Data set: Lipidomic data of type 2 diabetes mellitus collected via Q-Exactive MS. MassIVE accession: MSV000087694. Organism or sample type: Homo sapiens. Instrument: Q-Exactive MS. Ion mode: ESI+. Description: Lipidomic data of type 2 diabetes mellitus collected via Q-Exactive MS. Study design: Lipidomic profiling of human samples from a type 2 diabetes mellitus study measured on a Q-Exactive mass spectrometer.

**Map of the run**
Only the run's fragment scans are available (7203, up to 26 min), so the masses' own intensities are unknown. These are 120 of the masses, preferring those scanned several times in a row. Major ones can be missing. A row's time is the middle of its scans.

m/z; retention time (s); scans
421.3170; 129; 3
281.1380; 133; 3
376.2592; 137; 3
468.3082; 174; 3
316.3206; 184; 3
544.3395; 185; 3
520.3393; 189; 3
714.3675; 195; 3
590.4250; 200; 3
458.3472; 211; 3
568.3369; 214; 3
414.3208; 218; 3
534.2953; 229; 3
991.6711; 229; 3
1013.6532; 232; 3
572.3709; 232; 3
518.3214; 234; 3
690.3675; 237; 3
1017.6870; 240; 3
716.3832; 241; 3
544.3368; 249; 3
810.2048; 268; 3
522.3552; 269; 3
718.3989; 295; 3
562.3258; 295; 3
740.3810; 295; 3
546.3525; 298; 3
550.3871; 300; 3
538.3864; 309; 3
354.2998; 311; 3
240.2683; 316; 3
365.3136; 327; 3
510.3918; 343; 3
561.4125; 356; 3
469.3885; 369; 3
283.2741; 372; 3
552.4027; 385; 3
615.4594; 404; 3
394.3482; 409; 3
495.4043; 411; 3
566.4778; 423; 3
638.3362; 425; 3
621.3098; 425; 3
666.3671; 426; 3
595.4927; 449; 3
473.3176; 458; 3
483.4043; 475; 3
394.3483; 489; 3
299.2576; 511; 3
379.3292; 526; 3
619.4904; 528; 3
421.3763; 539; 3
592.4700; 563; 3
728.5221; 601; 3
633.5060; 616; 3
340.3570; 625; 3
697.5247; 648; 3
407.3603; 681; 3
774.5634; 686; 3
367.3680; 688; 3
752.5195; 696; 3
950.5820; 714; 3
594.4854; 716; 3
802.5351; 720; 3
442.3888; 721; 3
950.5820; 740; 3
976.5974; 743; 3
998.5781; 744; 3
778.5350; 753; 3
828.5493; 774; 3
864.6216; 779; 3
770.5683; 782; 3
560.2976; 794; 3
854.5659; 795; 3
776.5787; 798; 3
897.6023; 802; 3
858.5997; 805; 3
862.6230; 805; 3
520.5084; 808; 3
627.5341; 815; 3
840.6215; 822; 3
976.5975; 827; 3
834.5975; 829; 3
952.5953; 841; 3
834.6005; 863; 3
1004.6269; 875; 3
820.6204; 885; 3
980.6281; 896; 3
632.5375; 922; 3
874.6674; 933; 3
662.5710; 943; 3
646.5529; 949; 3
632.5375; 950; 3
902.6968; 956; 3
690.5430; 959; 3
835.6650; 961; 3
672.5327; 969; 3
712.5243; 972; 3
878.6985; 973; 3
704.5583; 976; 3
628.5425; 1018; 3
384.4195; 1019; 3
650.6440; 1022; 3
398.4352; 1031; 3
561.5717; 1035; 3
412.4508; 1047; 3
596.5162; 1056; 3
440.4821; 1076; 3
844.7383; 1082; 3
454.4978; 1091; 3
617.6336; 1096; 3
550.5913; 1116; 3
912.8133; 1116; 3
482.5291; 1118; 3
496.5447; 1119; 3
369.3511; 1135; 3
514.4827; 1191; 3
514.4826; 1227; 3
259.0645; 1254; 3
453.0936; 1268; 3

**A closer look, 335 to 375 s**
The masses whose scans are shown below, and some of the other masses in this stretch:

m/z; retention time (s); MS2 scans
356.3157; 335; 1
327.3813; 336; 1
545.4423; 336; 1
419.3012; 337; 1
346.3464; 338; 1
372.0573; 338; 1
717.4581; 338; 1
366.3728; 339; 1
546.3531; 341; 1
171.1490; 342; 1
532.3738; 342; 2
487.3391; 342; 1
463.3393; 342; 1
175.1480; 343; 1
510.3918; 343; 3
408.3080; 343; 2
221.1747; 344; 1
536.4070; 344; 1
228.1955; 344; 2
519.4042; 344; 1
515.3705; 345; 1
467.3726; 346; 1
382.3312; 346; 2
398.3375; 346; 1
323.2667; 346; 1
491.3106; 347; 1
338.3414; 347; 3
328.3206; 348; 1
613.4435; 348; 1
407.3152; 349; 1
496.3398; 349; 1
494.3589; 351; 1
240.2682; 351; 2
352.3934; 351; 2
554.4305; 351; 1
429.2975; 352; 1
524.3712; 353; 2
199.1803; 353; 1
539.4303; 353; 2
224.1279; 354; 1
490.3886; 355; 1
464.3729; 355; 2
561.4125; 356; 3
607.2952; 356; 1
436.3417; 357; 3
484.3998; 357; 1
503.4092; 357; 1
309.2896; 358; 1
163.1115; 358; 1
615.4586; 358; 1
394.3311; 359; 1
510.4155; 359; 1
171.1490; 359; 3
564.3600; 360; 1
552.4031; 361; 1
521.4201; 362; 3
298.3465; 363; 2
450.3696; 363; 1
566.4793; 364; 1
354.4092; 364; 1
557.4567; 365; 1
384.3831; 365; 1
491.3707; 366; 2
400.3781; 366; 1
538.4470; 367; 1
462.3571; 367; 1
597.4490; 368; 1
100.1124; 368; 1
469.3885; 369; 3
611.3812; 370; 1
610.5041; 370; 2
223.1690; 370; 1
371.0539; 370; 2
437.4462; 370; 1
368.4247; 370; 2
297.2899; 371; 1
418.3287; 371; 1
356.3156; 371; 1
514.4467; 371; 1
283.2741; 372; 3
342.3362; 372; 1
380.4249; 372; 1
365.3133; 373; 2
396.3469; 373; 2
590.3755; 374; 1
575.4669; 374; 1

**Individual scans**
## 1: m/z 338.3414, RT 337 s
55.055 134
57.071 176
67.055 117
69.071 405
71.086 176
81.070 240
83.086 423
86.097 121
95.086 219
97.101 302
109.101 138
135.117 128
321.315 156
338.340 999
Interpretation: Tentative: FA 22:1 amide (C22H43NO, [M+H]+).
Annotated peaks: 338.340 = C22H44NO+ (precursor); 321.315 = C22H41O+ (NH3 lost); 135.117 = C10H15+; 109.101 = C8H13+; 97.101 = C7H13+; 95.086 = C7H11+; 83.086 = C6H11+; 81.070 = C6H9+; 71.086 = C5H11+; 69.071 = C5H9+; 67.055 = C5H7+; 57.071 = C4H9+; 55.055 = C4H7+

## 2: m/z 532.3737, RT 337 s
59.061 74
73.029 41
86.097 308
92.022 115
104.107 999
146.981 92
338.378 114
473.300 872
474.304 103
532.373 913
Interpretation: C26H56NO6P, [M+Na]+: LPC O-18:0 or an isomer (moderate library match).
Annotated peaks: 532.373 = C26H56NNaO6P+ (precursor); 473.300 = C23H47NaO6P+ (C3H9N lost); 146.981 = C2H5NaO4P+; 104.107 = C5H14NO+; 86.097 = C5H12N+

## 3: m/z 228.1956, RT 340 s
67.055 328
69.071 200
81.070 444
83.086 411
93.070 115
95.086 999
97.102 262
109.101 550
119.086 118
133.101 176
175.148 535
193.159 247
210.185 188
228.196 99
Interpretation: The ion is C13H26NO2+.
Annotated peaks: 228.196 = C13H26NO2+ (precursor); 210.185 = C13H24NO+ (H2O lost); 193.159 = C13H21O+ (H2O + NH3 lost); 175.148 = C13H19+ (2 H2O + NH3 lost); 133.101 = C10H13+; 119.086 = C9H11+; 109.101 = C8H13+ (C5H13NO2 lost); 97.102 = C7H13+ (C6H13NO2 lost); 95.086 = C7H11+ (C6H15NO2 lost); 93.070 = C7H9+; 83.086 = C6H11+ (C7H15NO2 lost); 81.070 = C6H9+ (C7H17NO2 lost); 69.071 = C5H9+ (C8H17NO2 lost); 67.055 = C5H7+ (C8H19NO2 lost)

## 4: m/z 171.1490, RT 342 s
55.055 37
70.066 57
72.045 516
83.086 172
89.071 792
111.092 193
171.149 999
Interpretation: Ion C9H19N2O+, likely [M+H]+ of C9H18N2O; structure open.
Candidates for C9H18N2O [M+H]+, with the chance of each: 3-Cyclohexyl-1,1-dimethylurea, CN(C)C(=O)NC1CCCCC1, p=28%; none of these, p=72%
Annotated peaks: 171.149 = C9H19N2O+ (precursor); 111.092 = C6H11N2+ (C3H8O lost); 89.071 = C3H9N2O+ (C6H10 lost); 83.086 = C6H11+ (C3H8N2O lost); 72.045 = C3H6NO+ (C6H13N lost); 70.066 = C4H8N+ (C5H11NO lost); 55.055 = C4H7+ (C5H12N2O lost)

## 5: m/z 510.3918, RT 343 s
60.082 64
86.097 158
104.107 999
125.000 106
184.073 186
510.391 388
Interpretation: Appears at about the same time as scan 2, and together they fit one molecule, C26H56NO6P, as [M+Na]+ there and [M+H]+ here. [M+H]+ of LPC O-18:0, C26H56NO6P; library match, given at the level the spectrum supports.
Annotated peaks: 510.391 = C26H57NO6P+ (precursor); 184.073 = C5H15NO4P+; 125.000 = C2H6O4P+; 104.107 = C5H14NO+; 86.097 = C5H12N+; 60.082 = C3H10N+

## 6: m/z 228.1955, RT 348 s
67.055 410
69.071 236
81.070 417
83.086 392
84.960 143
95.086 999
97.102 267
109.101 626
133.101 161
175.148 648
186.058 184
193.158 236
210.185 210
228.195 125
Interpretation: The ion is C13H26NO2+. Likely class: Fatty Acyls.
Annotated peaks: 228.195 = C13H26NO2+ (precursor); 210.185 = C13H24NO+ (H2O lost); 193.158 = C13H21O+ (H2O + NH3 lost); 175.148 = C13H19+ (2 H2O + NH3 lost); 133.101 = C10H13+; 109.101 = C8H13+ (C5H13NO2 lost); 97.102 = C7H13+ (C6H13NO2 lost); 95.086 = C7H11+ (C6H15NO2 lost); 83.086 = C6H11+ (C7H15NO2 lost); 81.070 = C6H9+ (C7H17NO2 lost); 69.071 = C5H9+ (C8H17NO2 lost); 67.055 = C5H7+ (C8H19NO2 lost)

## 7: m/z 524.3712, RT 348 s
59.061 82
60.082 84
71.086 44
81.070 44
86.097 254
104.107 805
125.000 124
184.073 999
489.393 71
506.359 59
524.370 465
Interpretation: LPC 18:0, C26H54NO7P, [M+H]+; lysophosphatidylcholine by its class-specific fragments.
Annotated peaks: 524.370 = C26H55NO7P+ (precursor); 184.073 = C5H15NO4P+; 125.000 = C2H6O4P+; 104.107 = C5H14NO+; 86.097 = C5H12N+; 81.070 = C6H9+; 71.086 = C5H11+; 60.082 = C3H10N+

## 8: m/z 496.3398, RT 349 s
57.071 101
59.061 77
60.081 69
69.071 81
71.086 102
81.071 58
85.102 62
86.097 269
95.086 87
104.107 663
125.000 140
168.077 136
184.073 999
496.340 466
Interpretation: Lipid: LPC 16:0 (C24H50NO7P, [M+H]+).
Annotated peaks: 496.340 = C24H51NO7P+ (precursor); 184.073 = C5H15NO4P+; 125.000 = C2H6O4P+; 104.107 = C5H14NO+; 95.086 = C7H11+; 86.097 = C5H12N+; 85.102 = C6H13+; 81.071 = C6H9+; 71.086 = C5H11+; 69.071 = C5H9+; 60.081 = C3H10N+; 57.071 = C4H9+

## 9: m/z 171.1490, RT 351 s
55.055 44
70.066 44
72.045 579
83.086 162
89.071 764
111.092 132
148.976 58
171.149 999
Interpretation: Ion C9H19N2O+, likely [M+H]+ of C9H18N2O; structure open.
Candidates for C9H18N2O [M+H]+, with the chance of each: 3-Cyclohexyl-1,1-dimethylurea, CN(C)C(=O)NC1CCCCC1, p=28%; none of these, p=72%
Annotated peaks: 171.149 = C9H19N2O+ (precursor); 111.092 = C6H11N2+ (C3H8O lost); 89.071 = C3H9N2O+ (C6H10 lost); 83.086 = C6H11+ (C3H8N2O lost); 72.045 = C3H6NO+ (C6H13N lost); 70.066 = C4H8N+ (C5H11NO lost); 55.055 = C4H7+ (C5H12N2O lost)

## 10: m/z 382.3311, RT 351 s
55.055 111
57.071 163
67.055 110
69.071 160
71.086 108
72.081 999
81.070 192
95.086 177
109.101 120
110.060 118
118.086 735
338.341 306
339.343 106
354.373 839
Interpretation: Ion C23H44NO3+, likely [M+H]+ of C23H43NO3; structure open.
Annotated peaks: 118.086 = C5H12NO2+; 110.060 = C6H8NO+; 109.101 = C8H13+; 95.086 = C7H11+; 81.070 = C6H9+; 72.081 = C4H10N+; 71.086 = C5H11+; 69.071 = C5H9+; 67.055 = C5H7+; 57.071 = C4H9+; 55.055 = C4H7+

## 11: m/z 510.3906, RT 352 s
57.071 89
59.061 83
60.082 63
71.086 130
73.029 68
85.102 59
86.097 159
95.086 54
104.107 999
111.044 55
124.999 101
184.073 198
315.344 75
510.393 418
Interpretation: This mass peaks at the same time as that of scan 2, and the two masses fit one molecule, C26H56NO6P, as [M+Na]+ there and [M+H]+ here. Level 3: C26H56NO6P | [M+H]+ | LPC O-18:0 or isomer.
Annotated peaks: 510.393 = C26H57NO6P+ (precursor); 184.073 = C5H15NO4P+; 124.999 = C2H6O4P+; 104.107 = C5H14NO+; 86.097 = C5H12N+; 85.102 = C6H13+; 71.086 = C5H11+; 60.082 = C3H10N+; 57.071 = C4H9+

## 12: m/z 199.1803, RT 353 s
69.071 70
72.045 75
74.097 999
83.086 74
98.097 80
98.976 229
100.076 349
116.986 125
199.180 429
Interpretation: Ion C11H23N2O+, likely [M+H]+ of C11H22N2O; structure open.
Candidates for C11H22N2O [M+H]+, with the chance of each: 3-cyclohexyl-1,1-diethylurea, CCN(CC)C(=O)NC1CCCCC1, p=14%; none of these, p=86%
Annotated peaks: 199.180 = C11H23N2O+ (precursor); 100.076 = C5H10NO+ (C6H13N lost); 98.097 = C6H12N+ (C5H11NO lost); 83.086 = C6H11+ (C5H12N2O lost); 74.097 = C4H12N+ (C7H11NO lost); 72.045 = C3H6NO+ (C8H17N lost); 69.071 = C5H9+ (C6H14N2O lost)

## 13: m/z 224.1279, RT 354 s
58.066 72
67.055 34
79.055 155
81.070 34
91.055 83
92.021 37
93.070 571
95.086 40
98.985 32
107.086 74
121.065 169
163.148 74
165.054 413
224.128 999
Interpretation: The ion is C12H18NO3+.
Candidates for C12H18NO3 [M]+, with the chance of each: tyrosine betaine, C[N+](C)(C)C(Cc1ccc(O)cc1)C(=O)O, p=10%; C[N+](C)(C)CC(OC(=O)O)c1ccccc1 (in silico), p=5%; none of these, p=85%
Annotated peaks: 224.128 = C12H18NO3+ (precursor); 165.054 = C9H9O3+ (C3H9N lost); 121.065 = C8H9O+ (C4H9NO2 lost); 107.086 = C8H11+ (C4H7NO3 lost); 95.086 = C7H11+ (C5H7NO3 lost); 93.070 = C7H9+ (C5H9NO3 lost); 91.055 = C7H7+ (C5H11NO3 lost); 81.070 = C6H9+ (C6H9NO3 lost); 79.055 = C6H7+ (C6H11NO3 lost); 67.055 = C5H7+ (C7H11NO3 lost); 58.066 = C3H8N+ (C9H10O3 lost)

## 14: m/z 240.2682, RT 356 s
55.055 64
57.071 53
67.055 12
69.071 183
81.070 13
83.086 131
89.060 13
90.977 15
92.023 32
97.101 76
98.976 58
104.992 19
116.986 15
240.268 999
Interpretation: The ion is C16H34N+.
Annotated peaks: 240.268 = C16H34N+ (precursor); 97.101 = C7H13+ (C9H21N lost); 83.086 = C6H11+ (C10H23N lost); 81.070 = C6H9+; 69.071 = C5H9+ (C11H25N lost); 67.055 = C5H7+; 57.071 = C4H9+ (C12H25N lost); 55.055 = C4H7+ (C12H27N lost)

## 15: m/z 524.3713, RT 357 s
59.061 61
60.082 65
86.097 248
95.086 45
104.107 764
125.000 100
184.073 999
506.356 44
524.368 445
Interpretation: Level 3: LPC 18:0 | C26H54NO7P | [M+H]+.
Annotated peaks: 524.368 = C26H55NO7P+ (precursor); 184.073 = C5H15NO4P+; 125.000 = C2H6O4P+; 104.107 = C5H14NO+; 95.086 = C7H11+; 86.097 = C5H12N+; 60.082 = C3H10N+

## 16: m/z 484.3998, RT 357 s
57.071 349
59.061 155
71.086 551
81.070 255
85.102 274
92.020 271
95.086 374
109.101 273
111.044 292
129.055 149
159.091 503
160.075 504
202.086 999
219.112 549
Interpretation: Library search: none. Formula: undetermined. Low-mass fragments fit 129.055 C6H9O3+, 111.044 C6H7O2+, 109.101 C8H13+, 95.086 C7H11+, 85.102 C6H13+, 81.070 C6H9+, 71.086 C5H11+, 59.061 C2H7N2+, 57.071 C4H9+.

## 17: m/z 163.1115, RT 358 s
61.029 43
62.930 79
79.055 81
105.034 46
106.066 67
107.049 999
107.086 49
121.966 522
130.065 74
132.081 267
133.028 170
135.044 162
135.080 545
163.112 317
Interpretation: The ion is C11H15O+.
Annotated peaks: 163.112 = C11H15O+ (precursor); 135.080 = C9H11O+ (C2H4 lost); 107.086 = C8H11+ (C3H4O lost); 107.049 = C7H7O+ (C4H8 lost); 105.034 = C7H5O+ (C4H10 lost); 79.055 = C6H7+ (C5H8O lost)

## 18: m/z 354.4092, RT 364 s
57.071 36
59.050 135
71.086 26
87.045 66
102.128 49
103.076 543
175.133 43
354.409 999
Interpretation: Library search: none. Formula: undetermined. Low-mass fragments fit 103.076 C5H11O2+, 102.128 C6H16N+, 87.045 C4H7O2+.

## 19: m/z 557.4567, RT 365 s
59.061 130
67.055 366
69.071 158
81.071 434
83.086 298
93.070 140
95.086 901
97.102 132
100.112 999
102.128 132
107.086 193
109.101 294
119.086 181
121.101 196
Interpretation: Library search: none. Formula: undetermined. Low-mass fragments fit 121.101 C9H13+, 119.086 C9H11+, 109.101 C8H13+, 107.086 C8H11+, 102.128 C6H16N+, 100.112 C6H14N+, 97.102 C7H13+, 95.086 C7H11+, 93.070 C7H9+, 83.086 C6H11+, 81.071 C6H9+, 69.071 C5H9+, 59.061 C2H7N2+.

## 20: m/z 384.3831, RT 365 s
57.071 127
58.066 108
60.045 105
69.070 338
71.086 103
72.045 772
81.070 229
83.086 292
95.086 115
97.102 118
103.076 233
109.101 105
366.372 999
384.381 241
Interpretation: Ion C24H50NO2+, likely [M+H]+ of C24H49NO2; structure open.
Annotated peaks: 384.381 = C24H50NO2+ (precursor); 109.101 = C8H13+; 103.076 = C5H11O2+; 97.102 = C7H13+; 95.086 = C7H11+; 83.086 = C6H11+; 81.070 = C6H9+; 72.045 = C3H6NO+; 71.086 = C5H11+; 69.070 = C5H9+; 60.045 = C2H6NO+; 58.066 = C3H8N+; 57.071 = C4H9+

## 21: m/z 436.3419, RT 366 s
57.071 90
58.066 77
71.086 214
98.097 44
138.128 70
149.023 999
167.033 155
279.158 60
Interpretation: Ion C26H46NO4+, likely [M+NH4]+ of C26H42O4; structure open.
Candidates for C26H42O4 [M+NH4]+, with the chance of each: Dinonyl phthalate, CCCCCCCCCOC(=O)c1ccccc1C(=O)OCCCCCCCCC, p=11%; Octyl decyl phthalate, CCCCCCCCCCOC(=O)c1ccccc1C(=O)OCCCCCCCC, p=5%; 1-O-heptyl 2-O-undecyl benzene-1,2-dicarboxylate, CCCCCCCCCCCOC(=O)c1ccccc1C(=O)OCCCCCCC, p=4%; bis(2-ethylheptyl) benzene-1,2-dicarboxylate, CCCCCC(CC)COC(=O)c1ccccc1C(=O)OCC(CC)CCCCC, p=3%; none of these, p=77%
Annotated peaks: 167.033 = C8H7O4+; 149.023 = C8H5O3+; 71.086 = C5H11+; 57.071 = C4H9+

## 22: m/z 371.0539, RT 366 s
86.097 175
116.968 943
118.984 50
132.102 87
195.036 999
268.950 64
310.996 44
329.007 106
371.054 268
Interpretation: Reads as metal adduct ion.

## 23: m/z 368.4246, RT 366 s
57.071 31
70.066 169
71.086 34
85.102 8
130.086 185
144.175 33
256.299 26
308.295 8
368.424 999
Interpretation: Best ion formula, uncertain: C25H54N+.

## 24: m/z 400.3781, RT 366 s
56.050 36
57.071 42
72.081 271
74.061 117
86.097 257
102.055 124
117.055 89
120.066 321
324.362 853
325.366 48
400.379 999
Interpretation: The ion is C24H50NO3+.
Annotated peaks: 400.379 = C24H50NO3+ (precursor); 120.066 = C4H10NO3+; 117.055 = C5H9O3+; 102.055 = C4H8NO2+; 86.097 = C5H12N+; 74.061 = C3H8NO+; 72.081 = C4H10N+; 57.071 = C4H9+; 56.050 = C3H6N+

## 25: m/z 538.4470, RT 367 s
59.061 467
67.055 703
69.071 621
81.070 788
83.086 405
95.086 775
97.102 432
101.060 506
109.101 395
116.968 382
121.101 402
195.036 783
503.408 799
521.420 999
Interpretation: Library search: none. Formula: undetermined. Low-mass fragments fit 121.101 C9H13+, 109.101 C8H13+, 101.060 C5H9O2+, 97.102 C7H13+, 95.086 C7H11+, 83.086 C6H11+, 81.070 C6H9+, 69.071 C5H9+, 67.055 C5H7+, 59.061 C2H7N2+.

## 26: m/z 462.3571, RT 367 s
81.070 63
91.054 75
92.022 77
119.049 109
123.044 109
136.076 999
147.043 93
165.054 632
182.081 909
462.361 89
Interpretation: Ion C28H48NO4+, likely [M+H]+ of C28H47NO4; structure open. Likely class: Carboxylic acids and derivatives.
Candidates for C28H47NO4 [M+H]+, with the chance of each: 3-(4-hydroxyphenyl)-2-(nonadecanoylamino)propanoic acid, CCCCCCCCCCCCCCCCCCC(=O)NC(Cc1ccc(O)cc1)C(=O)O (in silico), p=12%; none of these, p=88%
Annotated peaks: 462.361 = C28H48NO4+ (precursor); 182.081 = C9H12NO3+; 165.054 = C9H9O3+; 136.076 = C8H10NO+; 123.044 = C7H7O2+; 119.049 = C8H7O+; 91.054 = C7H7+; 81.070 = C6H9+

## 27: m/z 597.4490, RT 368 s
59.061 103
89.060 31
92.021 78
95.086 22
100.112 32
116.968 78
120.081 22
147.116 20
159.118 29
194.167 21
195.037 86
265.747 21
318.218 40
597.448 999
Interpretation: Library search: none. Formula: undetermined. Low-mass fragments fit 159.118 C12H15+, 120.081 C8H10N+, 100.112 C6H14N+, 95.086 C7H11+, 89.060 C4H9O2+.

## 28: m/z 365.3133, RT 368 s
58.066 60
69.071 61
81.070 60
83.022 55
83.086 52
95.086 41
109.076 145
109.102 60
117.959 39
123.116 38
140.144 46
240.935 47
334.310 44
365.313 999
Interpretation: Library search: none. Formula: undetermined. Low-mass fragments fit 140.144 C9H18N+, 109.102 C8H13+, 109.076 C6H9N2+, 95.086 C7H11+, 83.086 C6H11+, 81.070 C6H9+, 69.071 C5H9+, 58.066 C3H8N+.

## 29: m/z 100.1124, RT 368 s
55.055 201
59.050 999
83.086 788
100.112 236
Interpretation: The ion is C6H14N+.

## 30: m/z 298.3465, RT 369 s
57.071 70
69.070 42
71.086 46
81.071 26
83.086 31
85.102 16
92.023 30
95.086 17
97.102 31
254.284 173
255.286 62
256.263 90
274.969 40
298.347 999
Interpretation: The ion is C20H44N+.

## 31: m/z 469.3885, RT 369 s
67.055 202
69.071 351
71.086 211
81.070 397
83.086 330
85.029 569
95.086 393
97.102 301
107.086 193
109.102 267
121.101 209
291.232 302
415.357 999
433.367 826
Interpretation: Best ion formula, uncertain: C28H53O5+. This scan alone may not settle the call.
Annotated peaks: 121.101 = C9H13+; 109.102 = C8H13+; 107.086 = C8H11+; 97.102 = C7H13+; 95.086 = C7H11+; 85.029 = C4H5O2+; 83.086 = C6H11+; 81.070 = C6H9+; 71.086 = C5H11+; 69.071 = C5H9+; 67.055 = C5H7+

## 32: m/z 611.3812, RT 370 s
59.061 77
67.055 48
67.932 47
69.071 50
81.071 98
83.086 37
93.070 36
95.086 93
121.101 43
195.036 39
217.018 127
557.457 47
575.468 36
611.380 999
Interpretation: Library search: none. Formula: undetermined. Low-mass fragments fit 121.101 C9H13+, 95.086 C7H11+, 93.070 C7H9+, 83.086 C6H11+, 81.071 C6H9+, 69.071 C5H9+, 67.055 C5H7+.

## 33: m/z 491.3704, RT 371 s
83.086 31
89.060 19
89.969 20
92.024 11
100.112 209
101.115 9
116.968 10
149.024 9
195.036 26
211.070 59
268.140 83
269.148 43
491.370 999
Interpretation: Best ion formula, uncertain: C28H52NaO5+. Another ion of the same compound would help confirm this.

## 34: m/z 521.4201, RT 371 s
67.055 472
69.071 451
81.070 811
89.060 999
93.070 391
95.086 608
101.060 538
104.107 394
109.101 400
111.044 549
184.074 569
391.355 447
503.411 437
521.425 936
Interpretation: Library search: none. Formula: undetermined. Losses from the precursor: H2O to 503.411. Low-mass fragments fit 111.044 C6H7O2+, 109.101 C8H13+, 104.107 C5H14NO+, 101.060 C5H9O2+, 95.086 C7H11+, 93.070 C7H9+, 89.060 C4H9O2+, 81.070 C6H9+, 69.071 C5H9+, 67.055 C5H7+.

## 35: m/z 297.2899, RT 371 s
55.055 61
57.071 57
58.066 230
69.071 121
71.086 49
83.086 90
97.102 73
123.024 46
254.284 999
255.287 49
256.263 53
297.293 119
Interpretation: Best ion formula, uncertain: C18H37N2O+.

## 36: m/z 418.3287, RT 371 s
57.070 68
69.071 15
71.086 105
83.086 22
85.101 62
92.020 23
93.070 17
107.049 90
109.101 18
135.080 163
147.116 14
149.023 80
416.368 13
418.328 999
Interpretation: Ion C24H45NNaO3+, likely [M+Na]+ of C24H45NO3; structure open. Likely class: Carboxylic acids and derivatives. Another ion of the same compound would help confirm this.
Annotated peaks: 418.328 = C24H45NNaO3+ (precursor); 147.116 = C11H15+; 135.080 = C9H11O+; 109.101 = C8H13+; 107.049 = C7H7O+; 93.070 = C7H9+; 85.101 = C6H13+; 83.086 = C6H11+; 71.086 = C5H11+; 69.071 = C5H9+; 57.070 = C4H9+

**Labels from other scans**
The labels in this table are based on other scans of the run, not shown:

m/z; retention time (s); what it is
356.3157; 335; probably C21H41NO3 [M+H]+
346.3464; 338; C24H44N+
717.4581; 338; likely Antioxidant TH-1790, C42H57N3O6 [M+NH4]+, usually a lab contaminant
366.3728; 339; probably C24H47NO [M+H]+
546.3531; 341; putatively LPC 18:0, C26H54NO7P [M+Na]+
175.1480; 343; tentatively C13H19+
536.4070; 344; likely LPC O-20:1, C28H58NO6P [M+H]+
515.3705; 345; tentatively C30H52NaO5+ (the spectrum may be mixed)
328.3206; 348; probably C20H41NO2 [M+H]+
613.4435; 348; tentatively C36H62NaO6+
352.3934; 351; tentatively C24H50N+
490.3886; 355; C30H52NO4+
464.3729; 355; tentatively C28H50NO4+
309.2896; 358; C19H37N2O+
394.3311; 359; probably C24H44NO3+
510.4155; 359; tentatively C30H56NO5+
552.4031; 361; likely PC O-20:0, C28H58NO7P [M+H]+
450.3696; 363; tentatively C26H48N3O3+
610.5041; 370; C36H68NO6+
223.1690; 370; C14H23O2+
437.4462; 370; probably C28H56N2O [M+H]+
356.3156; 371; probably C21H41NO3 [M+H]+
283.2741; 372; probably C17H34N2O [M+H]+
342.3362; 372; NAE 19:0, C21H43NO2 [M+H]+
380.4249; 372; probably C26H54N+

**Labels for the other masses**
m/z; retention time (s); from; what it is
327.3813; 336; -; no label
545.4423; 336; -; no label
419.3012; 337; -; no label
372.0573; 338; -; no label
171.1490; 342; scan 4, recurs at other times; probably C9H18N2O [M+H]+ (perhaps background, or a peak's tail)
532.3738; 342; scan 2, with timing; probably [M+Na]+ of the molecule that gives 510.3918 (putatively LPC O-18:0)
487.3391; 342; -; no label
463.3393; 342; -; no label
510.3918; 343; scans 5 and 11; putatively LPC O-18:0, C26H56NO6P [M+H]+
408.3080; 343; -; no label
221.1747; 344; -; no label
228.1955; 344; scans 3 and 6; C13H26NO2+
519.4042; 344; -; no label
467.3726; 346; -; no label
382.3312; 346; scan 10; probably C23H43NO3 [M+H]+
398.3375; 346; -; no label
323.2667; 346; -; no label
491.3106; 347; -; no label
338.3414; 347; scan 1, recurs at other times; tentatively FA 22:1 amide or an isomer, C22H43NO [M+H]+, usually a lab contaminant (perhaps background, or a peak's tail)
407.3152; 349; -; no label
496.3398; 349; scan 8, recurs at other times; LPC 16:0, C24H50NO7P [M+H]+ (perhaps background, or a peak's tail)
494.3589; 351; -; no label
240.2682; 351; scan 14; C16H34N+
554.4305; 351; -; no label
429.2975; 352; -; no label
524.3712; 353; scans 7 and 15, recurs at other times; LPC 18:0, C26H54NO7P [M+H]+ (perhaps background, or a peak's tail)
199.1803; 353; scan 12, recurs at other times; probably C11H22N2O [M+H]+ (perhaps background, or a peak's tail)
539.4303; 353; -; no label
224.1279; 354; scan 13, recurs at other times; C12H18NO3+ (perhaps background, or a peak's tail)
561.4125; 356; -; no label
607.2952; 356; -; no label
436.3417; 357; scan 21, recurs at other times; probably C26H42O4 [M+NH4]+ (perhaps background, or a peak's tail)
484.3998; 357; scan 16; no label
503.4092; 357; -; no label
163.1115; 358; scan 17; C11H15O+
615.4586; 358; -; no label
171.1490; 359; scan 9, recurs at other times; probably C9H18N2O [M+H]+ (perhaps background, or a peak's tail)
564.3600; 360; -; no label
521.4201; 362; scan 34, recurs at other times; no label (perhaps background, or a peak's tail)
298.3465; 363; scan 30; probably C20H44N+
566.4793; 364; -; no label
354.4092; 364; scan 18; no label
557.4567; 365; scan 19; no label
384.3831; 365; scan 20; probably C24H49NO2 [M+H]+
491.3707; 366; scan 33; tentatively C28H52NaO5+
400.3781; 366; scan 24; C24H50NO3+
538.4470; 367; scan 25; no label
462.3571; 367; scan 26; probably C28H47NO4 [M+H]+
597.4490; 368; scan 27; no label
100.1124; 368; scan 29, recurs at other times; probably C6H14N+ (perhaps background, or a peak's tail)
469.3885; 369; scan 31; tentatively C28H53O5+
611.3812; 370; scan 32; no label
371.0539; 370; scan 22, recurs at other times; probably a metal adduct ion (perhaps background, or a peak's tail)
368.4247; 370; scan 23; tentatively C25H54N+
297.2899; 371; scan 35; tentatively C18H37N2O+
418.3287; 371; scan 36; probably C24H45NO3 [M+Na]+
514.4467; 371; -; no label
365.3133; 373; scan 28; no label
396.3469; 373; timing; probably [M+H]+ of the molecule that gives 418.3287 (C24H45NO3)
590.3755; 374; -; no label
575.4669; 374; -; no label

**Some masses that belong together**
- At 343 s, 2 masses probably come from one molecule, putatively LPC O-18:0 (C26H56NO6P): 510.3918 [M+H]+ and 532.3738 [M+Na]+.
- At 371 s, 2 masses probably come from one molecule, C24H45NO3: 418.3287 [M+Na]+ and 396.3469 [M+H]+.